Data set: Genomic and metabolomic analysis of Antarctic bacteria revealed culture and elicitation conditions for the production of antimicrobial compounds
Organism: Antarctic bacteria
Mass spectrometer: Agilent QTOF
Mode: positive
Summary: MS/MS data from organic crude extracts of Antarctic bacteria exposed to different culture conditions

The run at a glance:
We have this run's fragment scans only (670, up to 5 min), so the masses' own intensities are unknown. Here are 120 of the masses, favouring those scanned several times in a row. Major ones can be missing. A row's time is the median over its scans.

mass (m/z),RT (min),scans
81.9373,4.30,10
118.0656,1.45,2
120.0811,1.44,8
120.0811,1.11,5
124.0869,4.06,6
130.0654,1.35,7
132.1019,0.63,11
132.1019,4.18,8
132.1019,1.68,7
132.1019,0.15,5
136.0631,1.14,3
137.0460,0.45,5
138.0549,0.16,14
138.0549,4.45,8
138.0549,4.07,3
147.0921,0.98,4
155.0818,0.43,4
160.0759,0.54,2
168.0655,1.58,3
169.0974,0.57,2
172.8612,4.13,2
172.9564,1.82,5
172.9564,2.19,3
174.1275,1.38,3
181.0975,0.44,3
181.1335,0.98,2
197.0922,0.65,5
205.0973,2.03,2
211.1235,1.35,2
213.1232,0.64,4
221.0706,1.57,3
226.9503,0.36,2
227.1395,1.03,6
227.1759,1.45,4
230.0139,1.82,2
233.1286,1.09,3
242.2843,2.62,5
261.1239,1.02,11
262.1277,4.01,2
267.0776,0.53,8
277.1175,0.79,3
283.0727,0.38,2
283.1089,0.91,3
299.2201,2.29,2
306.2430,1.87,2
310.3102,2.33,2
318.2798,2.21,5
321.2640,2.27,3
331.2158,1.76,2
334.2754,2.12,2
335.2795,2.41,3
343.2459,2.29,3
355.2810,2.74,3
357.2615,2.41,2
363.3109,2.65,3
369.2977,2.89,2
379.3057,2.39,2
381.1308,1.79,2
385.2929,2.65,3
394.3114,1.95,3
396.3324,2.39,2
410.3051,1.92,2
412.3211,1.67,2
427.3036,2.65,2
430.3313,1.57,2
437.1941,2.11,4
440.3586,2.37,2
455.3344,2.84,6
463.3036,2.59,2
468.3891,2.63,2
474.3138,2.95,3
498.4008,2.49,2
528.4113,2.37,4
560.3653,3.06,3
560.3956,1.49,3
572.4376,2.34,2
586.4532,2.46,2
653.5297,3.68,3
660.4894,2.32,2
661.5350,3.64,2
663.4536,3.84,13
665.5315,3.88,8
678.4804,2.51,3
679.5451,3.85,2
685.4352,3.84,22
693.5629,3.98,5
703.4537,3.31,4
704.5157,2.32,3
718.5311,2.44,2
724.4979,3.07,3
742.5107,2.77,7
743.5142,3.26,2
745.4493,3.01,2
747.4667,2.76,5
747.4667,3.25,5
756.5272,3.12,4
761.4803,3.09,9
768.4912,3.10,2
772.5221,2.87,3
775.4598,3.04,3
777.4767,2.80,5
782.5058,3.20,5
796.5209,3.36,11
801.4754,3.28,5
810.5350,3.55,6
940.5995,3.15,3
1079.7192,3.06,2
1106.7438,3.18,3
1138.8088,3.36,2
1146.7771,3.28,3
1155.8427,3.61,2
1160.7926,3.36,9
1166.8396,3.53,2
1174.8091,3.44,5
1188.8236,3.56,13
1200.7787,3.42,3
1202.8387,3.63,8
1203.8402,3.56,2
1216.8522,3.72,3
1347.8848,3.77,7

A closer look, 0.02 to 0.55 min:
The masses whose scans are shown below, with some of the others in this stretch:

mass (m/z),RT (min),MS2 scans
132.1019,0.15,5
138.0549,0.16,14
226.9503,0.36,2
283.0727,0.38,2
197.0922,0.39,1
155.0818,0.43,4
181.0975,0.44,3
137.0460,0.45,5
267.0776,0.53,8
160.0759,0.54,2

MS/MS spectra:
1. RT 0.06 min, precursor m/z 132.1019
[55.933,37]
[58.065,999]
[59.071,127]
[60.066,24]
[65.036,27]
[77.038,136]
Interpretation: Likely formula C6H13NO2 ([M+H]+, ion C6H14NO2+). Confidence 0.74.
Ranked candidates: Alanine betaine, CC(C(=O)[O-])[N+](C)(C)C as [M+H]+, p=29%; (2-methoxy-2-oxoethyl)-trimethylazanium, COC(=O)C[N+](C)(C)C as [M]+, p=7%; Beta-alanine betaine, C[N+](C)(C)CCC(=O)[O-] as [M+H]+, p=4%; (3-hydroxy-2-oxopropyl)-trimethylazanium, C[N+](C)(C)CC(=O)CO as [M]+, p=4%; something else, p=56%
Peak assignments: 58.065 C3H8N+ (C3H6O2 lost)

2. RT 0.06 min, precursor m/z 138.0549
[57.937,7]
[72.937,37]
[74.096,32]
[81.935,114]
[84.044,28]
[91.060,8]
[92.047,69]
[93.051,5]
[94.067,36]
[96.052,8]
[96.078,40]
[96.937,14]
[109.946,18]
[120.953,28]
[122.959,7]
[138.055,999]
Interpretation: Ion formula C7H8NO2+; adduct and structure open. This scan alone may not settle the call.

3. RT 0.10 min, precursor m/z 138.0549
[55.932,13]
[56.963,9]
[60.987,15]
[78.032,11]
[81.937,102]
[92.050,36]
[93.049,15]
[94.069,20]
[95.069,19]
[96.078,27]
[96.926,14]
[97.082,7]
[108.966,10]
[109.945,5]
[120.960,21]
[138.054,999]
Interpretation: Ion formula C7H8NO2+; adduct and structure open. This scan alone may not settle the call.

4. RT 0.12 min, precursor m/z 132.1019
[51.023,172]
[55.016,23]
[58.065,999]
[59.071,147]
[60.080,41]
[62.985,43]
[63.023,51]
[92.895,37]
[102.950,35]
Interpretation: Likely formula C6H13NO2 ([M+H]+, ion C6H14NO2+). Confidence 0.70.
Ranked candidates: Alanine betaine, CC(C(=O)[O-])[N+](C)(C)C as [M+H]+, p=22%; (2-methoxy-2-oxoethyl)-trimethylazanium, COC(=O)C[N+](C)(C)C as [M]+, p=6%; Beta-alanine betaine, C[N+](C)(C)CCC(=O)[O-] as [M+H]+, p=5%; (3-hydroxy-2-oxopropyl)-trimethylazanium, C[N+](C)(C)CC(=O)CO as [M]+, p=3%; something else, p=64%
Peak assignments: 51.023 C4H3+; 58.065 C3H8N+ (C3H6O2 lost); 60.080 C3H10N+ (C3H4O2 lost); 63.023 C5H3+

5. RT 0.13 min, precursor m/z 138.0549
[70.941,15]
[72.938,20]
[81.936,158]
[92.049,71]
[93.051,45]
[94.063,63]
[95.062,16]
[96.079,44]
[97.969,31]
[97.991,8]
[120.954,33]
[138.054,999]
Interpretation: Ion formula C7H8NO2+; adduct and structure open. This scan alone may not settle the call.

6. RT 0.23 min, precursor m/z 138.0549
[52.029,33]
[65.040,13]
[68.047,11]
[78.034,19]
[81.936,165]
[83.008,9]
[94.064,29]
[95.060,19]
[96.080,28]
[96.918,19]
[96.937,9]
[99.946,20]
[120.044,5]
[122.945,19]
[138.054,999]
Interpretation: Ion formula C7H8NO2+; adduct and structure open. This scan alone may not settle the call.

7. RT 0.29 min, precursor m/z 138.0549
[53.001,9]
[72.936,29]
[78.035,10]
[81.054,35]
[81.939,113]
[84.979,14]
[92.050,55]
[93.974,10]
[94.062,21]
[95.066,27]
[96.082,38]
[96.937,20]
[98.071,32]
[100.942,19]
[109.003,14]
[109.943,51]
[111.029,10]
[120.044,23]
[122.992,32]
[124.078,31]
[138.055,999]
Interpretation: Ion formula probably C7H8NO2+.

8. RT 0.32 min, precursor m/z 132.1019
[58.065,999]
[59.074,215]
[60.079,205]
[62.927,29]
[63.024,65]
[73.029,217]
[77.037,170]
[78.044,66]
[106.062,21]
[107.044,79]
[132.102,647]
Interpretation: Likely formula C6H13NO2 ([M+H]+, ion C6H14NO2+). Confidence 0.89.
Ranked candidates for C6H13NO2 [M+H]+: Beta-alanine betaine, C[N+](C)(C)CCC(=O)[O-], p=55%; something else, p=45%
Peak assignments: 58.065 C3H8N+ (C3H6O2 lost); 60.079 C3H10N+ (C3H4O2 lost); 63.024 C5H3+; 73.029 C3H5O2+ (C3H9N lost); 132.102 C6H14NO2+ (precursor)

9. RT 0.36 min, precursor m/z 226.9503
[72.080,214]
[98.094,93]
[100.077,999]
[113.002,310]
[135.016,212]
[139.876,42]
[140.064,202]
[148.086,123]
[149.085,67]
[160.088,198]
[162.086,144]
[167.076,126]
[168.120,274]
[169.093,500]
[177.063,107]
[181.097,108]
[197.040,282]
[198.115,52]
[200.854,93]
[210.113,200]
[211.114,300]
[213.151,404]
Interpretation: Likely salt cluster ion. This scan alone may not settle the call. Confidence 0.95.

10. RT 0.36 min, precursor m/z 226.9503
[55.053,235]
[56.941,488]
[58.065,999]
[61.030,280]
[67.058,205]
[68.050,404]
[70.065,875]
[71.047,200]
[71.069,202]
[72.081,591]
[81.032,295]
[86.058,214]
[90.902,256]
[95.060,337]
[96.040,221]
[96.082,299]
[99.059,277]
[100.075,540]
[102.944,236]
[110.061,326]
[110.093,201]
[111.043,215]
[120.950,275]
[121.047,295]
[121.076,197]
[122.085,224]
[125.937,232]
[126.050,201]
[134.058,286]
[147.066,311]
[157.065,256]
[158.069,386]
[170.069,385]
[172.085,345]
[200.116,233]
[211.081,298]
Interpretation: Likely salt cluster ion. This scan alone may not settle the call. Confidence 0.78.

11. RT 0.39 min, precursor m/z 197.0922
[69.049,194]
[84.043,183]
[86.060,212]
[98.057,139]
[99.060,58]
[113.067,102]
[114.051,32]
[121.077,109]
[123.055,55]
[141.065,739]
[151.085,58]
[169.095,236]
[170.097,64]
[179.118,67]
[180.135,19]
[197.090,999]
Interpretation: Ion formula C9H13N2O3+; adduct and structure open. This scan alone may not settle the call. Confidence 0.97.
Ranked candidates: CC=C1NC(=O)C2CC(O)CN2C1=O as [M+H]+ (in silico), p=10%; O=C1NC(CCO)C(=O)N2CC(O)CC12 as [M+H-H2O]+, p=5%; something else, p=85%
Peak assignments: 84.043 C4H6NO+; 86.060 C4H8NO+; 121.077 C7H9N2+ (C2H4O3 lost); 123.055 C6H7N2O+ (C3H6O2 lost); 141.065 C6H9N2O2+ (C3H4O lost); 151.085 C8H11N2O+ (CH2O2 lost); 197.090 C9H13N2O3+ (precursor)

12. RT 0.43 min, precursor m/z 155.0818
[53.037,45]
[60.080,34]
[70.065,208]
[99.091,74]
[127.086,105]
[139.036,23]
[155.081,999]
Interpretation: [M+H]+ of C7H10N2O2; probably Cyclo-prolylglycine, O=C1NCC(=O)N2CCCC12 or a near isomer. Confidence 0.87.
Peak assignments: 53.037 C4H5+; 70.065 C4H8N+ (C3H3NO2 lost); 99.091 C5H11N2+ (C2O2 lost); 127.086 C6H11N2O+ (CO lost); 155.081 C7H11N2O2+ (precursor)

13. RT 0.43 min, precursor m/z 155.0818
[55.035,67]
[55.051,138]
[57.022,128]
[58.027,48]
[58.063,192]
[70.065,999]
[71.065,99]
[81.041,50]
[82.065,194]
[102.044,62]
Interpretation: Likely formula C7H10N2O2 ([M+H]+, ion C7H11N2O2+). This scan alone may not settle the call. Confidence 0.92.
Ranked candidates for C7H10N2O2 [M+H]+: Cyclo-prolylglycine, O=C1NCC(=O)N2CCCC12, p=43%; 6,7,8,8a-tetrahydro-4H-pyrrolo[1,2-a]pyrazine-1,3-dione, O=C1CN2CCCC2C(=O)N1, p=20%; something else, p=37%
Peak assignments: 70.065 C4H8N+ (C3H3NO2 lost); 82.065 C5H8N+ (C2H3NO2 lost)

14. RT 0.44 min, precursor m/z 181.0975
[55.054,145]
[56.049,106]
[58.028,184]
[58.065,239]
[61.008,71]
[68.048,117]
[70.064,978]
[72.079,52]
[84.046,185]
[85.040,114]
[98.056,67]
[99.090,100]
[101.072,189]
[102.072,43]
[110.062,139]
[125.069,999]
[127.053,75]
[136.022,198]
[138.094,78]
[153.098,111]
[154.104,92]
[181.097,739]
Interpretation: Ion formula probably C9H13N2O2+. Confidence 0.60.
Peak assignments: 55.054 C4H7+; 56.049 C3H6N+; 58.028 C2H4NO+; 58.065 C3H8N+; 68.048 C4H6N+; 70.064 C4H8N+; 72.079 C4H10N+; 85.040 C3H5N2O+ (C6H8O lost); 99.090 C5H11N2+ (C4H2O2 lost); 101.072 C4H9N2O+ (C5H4O lost); 181.097 C9H13N2O2+ (precursor)

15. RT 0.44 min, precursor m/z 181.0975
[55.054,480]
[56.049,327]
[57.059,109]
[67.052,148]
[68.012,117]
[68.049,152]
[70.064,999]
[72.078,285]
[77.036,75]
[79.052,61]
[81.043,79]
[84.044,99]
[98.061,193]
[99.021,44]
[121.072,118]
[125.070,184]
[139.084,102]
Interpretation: Ion formula probably C9H13N2O2+. Confidence 0.70.
Peak assignments: 55.054 C4H7+; 56.049 C3H6N+; 68.012 C3H2NO+; 68.049 C4H6N+; 70.064 C4H8N+; 81.043 C4H5N2+; 84.044 C4H6NO+ (C5H7NO lost); 125.070 C6H9N2O+ (C3H4O lost)

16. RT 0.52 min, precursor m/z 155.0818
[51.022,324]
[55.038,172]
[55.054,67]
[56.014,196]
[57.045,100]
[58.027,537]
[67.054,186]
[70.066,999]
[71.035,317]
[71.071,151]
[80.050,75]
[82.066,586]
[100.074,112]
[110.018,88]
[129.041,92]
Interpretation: Likely formula C7H10N2O2 ([M+H]+, ion C7H11N2O2+). Confidence 0.76.
Ranked candidates for C7H10N2O2 [M+H]+: Cyclo-prolylglycine, O=C1NCC(=O)N2CCCC12, p=29%; 6,7,8,8a-tetrahydro-4H-pyrrolo[1,2-a]pyrazine-1,3-dione, O=C1CN2CCCC2C(=O)N1, p=8%; something else, p=63%
Peak assignments: 51.022 C4H3+; 55.054 C4H7+; 56.014 C2H2NO+ (C5H9NO lost); 57.045 C2H5N2+ (C5H6O2 lost); 67.054 C5H7+ (C2H4N2O2 lost); 70.066 C4H8N+ (C3H3NO2 lost); 80.050 C5H6N+ (C2H5NO2 lost); 82.066 C5H8N+ (C2H3NO2 lost); 100.074 C5H10NO+ (C2HNO lost)

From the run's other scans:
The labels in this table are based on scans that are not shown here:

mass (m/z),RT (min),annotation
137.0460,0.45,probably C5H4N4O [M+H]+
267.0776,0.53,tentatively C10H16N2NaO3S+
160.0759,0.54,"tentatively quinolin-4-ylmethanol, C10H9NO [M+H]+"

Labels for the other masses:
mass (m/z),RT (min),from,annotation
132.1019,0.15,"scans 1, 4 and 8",probably C6H13NO2 [M+H]+
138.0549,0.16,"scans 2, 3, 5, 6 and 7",probably C7H8NO2+
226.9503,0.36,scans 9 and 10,probably a salt cluster ion
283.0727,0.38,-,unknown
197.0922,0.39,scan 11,probably C9H13N2O3+
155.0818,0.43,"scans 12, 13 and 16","likely Cyclo-prolylglycine or an isomer, C7H10N2O2 [M+H]+"
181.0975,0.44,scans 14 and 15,tentatively C9H13N2O2+